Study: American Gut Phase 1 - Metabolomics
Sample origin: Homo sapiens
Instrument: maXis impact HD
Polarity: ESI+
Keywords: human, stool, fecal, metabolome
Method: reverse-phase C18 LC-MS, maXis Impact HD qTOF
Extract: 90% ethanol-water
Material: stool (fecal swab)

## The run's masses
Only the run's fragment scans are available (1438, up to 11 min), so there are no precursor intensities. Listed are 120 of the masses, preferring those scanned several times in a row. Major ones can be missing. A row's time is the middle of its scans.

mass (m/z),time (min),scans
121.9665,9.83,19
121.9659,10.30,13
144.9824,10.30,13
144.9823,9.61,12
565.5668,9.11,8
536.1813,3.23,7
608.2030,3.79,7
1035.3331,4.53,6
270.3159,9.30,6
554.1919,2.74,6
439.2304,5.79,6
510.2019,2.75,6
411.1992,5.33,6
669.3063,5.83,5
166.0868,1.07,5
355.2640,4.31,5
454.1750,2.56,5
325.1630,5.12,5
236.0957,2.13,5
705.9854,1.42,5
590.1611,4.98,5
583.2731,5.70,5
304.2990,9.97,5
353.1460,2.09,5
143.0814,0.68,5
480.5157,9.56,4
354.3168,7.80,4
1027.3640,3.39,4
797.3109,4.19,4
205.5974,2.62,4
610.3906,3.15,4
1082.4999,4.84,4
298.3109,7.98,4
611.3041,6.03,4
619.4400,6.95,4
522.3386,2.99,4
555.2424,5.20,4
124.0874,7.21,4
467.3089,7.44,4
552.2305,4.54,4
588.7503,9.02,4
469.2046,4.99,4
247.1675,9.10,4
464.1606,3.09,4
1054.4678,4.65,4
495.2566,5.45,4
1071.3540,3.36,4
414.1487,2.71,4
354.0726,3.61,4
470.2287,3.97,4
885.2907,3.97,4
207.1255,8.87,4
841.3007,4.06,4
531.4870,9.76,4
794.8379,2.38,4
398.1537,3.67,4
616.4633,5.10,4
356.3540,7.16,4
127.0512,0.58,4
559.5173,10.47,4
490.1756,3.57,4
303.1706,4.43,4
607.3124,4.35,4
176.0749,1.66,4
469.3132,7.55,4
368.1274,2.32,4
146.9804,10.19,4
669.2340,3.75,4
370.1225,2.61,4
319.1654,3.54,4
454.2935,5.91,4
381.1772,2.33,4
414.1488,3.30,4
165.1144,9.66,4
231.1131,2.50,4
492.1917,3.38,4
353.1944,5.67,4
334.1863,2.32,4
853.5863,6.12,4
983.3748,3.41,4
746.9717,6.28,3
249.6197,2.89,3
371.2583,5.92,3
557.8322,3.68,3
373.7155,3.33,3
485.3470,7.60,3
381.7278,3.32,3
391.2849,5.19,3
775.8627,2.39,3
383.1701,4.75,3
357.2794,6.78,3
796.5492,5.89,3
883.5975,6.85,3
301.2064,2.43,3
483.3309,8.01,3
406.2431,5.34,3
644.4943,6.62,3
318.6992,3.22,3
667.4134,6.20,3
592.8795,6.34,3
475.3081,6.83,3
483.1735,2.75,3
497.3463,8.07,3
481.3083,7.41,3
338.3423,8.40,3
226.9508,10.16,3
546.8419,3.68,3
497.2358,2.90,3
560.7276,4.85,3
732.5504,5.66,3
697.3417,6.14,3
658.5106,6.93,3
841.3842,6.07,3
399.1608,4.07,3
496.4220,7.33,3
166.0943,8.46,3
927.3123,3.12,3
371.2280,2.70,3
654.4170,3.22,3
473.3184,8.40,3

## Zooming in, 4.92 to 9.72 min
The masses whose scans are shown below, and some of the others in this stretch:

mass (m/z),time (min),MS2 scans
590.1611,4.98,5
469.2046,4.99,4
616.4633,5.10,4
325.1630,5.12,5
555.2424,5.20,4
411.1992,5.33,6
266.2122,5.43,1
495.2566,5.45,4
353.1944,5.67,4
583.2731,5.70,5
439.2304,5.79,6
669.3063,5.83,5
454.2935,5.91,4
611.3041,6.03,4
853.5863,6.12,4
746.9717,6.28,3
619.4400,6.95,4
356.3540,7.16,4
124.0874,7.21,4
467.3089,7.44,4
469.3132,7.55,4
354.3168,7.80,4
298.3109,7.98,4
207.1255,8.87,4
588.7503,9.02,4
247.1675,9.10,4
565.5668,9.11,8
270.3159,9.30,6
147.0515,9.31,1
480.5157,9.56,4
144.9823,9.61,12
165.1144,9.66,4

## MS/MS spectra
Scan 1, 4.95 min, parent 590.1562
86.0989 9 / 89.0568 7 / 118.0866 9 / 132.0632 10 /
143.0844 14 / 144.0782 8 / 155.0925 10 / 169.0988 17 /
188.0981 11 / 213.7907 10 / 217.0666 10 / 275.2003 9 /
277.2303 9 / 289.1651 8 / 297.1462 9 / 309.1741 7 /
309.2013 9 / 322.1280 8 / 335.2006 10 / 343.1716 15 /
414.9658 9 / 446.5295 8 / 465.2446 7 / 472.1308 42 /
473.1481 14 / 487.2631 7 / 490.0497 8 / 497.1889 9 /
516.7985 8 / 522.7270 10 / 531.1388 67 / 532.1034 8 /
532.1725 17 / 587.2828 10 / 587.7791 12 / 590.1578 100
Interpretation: Fragments with one fitting formula: 143.0844 C11H11+, 118.0866 C5H12NO2+. Formula: undetermined. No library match.

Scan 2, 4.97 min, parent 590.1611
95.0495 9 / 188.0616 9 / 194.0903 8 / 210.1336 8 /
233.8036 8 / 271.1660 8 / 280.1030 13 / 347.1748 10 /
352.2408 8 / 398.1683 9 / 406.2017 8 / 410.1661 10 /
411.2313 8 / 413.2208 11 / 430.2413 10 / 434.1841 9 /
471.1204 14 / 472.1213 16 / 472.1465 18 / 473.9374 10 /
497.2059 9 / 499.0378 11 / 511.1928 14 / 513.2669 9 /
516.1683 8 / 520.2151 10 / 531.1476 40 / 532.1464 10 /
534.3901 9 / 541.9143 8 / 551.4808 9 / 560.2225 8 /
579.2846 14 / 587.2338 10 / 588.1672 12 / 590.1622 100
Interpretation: Fragments with one fitting formula: 95.0495 C6H7O+. Formula: undetermined. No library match.

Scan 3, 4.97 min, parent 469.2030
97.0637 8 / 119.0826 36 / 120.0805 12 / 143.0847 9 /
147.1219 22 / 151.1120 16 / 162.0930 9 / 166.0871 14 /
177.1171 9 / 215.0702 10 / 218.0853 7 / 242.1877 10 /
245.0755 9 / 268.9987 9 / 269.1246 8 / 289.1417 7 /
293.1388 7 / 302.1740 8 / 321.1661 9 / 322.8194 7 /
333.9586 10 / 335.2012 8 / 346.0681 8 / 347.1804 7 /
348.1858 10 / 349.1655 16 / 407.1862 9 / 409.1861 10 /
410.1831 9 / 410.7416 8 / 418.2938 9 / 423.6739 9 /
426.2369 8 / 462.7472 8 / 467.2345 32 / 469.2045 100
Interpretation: Fragments with one fitting formula: 151.1120 C10H15O+, 143.0847 C11H11+, 120.0805 C8H10N+. Formula: undetermined. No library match.

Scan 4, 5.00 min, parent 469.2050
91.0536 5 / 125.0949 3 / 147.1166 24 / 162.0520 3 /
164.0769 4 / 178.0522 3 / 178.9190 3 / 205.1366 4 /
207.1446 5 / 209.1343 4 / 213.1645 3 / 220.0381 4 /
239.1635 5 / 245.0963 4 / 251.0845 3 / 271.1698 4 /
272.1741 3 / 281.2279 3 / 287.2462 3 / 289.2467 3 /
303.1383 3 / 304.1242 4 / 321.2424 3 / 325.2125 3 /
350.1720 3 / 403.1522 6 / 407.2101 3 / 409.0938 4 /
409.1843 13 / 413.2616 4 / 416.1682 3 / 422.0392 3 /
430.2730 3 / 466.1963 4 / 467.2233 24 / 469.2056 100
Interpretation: Tentative composition C21H34NaO10+. A better scan would help confirm this.

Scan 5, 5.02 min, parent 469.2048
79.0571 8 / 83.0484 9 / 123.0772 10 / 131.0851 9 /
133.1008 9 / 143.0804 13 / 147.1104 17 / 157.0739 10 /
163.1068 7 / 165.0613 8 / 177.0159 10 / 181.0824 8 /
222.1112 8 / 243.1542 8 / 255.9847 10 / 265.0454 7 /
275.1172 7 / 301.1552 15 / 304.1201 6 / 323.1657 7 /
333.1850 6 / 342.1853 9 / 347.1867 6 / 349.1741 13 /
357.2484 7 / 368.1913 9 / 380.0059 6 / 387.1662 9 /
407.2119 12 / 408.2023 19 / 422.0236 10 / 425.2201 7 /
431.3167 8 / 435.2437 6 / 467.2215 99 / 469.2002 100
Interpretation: Tentative composition C21H34NaO10+. A better scan would help confirm this.

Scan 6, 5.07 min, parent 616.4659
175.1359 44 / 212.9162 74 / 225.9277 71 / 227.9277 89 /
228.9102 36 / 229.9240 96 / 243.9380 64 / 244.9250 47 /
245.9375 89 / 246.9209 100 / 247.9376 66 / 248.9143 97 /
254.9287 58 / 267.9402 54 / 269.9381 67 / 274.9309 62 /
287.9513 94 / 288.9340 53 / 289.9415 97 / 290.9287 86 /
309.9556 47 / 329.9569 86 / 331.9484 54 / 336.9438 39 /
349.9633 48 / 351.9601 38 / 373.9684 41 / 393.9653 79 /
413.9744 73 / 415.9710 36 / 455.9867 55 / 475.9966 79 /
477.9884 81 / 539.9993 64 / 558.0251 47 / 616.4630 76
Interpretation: Tentative composition C30H66NO11+. A better scan would help confirm this. Much of the strong signal is not assigned to this ion.

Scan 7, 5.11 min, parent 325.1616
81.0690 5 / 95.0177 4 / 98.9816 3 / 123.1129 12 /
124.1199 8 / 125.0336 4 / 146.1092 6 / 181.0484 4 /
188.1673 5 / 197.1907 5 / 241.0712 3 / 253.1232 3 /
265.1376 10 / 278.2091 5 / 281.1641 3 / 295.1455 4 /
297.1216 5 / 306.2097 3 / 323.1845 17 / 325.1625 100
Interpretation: Tentative composition C15H26NaO6+. A better scan would help confirm this.

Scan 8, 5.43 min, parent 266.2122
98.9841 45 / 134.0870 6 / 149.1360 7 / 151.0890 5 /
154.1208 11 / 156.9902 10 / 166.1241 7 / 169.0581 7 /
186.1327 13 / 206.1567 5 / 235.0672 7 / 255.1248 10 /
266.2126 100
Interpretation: Tentative composition C16H28NO2+. A better scan would help confirm this.

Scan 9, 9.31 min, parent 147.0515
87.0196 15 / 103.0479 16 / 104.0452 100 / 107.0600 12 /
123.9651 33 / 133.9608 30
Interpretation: Precursor loses HNCO to 104.0452. Fragments with one fitting formula: 107.0600 C6H7N2+. Formula: undetermined. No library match.

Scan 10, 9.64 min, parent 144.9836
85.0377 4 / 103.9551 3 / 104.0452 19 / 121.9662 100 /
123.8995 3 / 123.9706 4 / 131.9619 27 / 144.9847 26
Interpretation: Tentative composition C5H2N2NaS+. A better scan would help confirm this. Much of the strong signal is not assigned to this ion.

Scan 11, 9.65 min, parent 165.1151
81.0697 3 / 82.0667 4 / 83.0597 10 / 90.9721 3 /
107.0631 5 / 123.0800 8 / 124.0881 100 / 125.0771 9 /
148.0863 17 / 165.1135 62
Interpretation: Formula: undetermined. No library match.

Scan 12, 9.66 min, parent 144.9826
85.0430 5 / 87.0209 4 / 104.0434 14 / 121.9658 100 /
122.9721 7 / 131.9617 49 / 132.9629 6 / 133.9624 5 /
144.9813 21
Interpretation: Reads as inorganic or metal-containing ion. (p = 0.80)

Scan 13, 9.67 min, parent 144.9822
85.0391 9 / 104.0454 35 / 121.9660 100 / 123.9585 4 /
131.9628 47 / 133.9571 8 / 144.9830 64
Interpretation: Tentative composition C5H2N2NaS+. A better scan would help confirm this. Much of the strong signal is not assigned to this ion.

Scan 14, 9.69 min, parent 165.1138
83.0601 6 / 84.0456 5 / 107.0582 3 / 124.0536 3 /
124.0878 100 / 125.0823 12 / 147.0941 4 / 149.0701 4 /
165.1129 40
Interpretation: The ion is C8H13N4+. A better scan would help confirm this.

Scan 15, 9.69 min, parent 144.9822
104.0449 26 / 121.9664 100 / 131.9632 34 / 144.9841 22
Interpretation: Tentative composition C5H2N2NaS+. A better scan would help confirm this. Much of the strong signal is not assigned to this ion.

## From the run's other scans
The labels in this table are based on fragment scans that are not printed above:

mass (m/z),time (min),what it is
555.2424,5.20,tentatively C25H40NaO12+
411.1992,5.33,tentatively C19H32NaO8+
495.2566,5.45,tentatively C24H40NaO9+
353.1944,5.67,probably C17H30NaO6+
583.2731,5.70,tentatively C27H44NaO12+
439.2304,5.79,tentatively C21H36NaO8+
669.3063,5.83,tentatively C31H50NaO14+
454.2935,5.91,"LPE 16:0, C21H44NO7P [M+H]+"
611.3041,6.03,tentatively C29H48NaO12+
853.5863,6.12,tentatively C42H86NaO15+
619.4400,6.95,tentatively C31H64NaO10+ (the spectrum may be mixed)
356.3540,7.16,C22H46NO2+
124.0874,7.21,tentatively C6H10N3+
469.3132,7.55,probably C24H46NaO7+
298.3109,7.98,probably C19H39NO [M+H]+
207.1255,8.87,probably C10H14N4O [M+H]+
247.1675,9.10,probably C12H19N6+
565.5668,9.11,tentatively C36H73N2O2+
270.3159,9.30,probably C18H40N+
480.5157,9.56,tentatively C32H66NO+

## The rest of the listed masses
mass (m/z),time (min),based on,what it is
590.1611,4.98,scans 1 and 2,unlabelled
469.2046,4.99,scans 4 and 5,tentatively C21H34NaO10+
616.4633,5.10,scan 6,tentatively C30H66NO11+ (the spectrum may be mixed)
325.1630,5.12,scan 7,tentatively C15H26NaO6+
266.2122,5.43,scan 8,tentatively C16H28NO2+
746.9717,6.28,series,"likely an ethoxylated polymer, one of a series 44.026 Da apart in neutral mass"
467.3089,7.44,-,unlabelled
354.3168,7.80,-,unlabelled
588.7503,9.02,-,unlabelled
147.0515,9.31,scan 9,unlabelled
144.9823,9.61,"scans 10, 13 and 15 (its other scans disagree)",tentatively C5H2N2NaS+ (the spectrum may be mixed)
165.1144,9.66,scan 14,probably C8H13N4+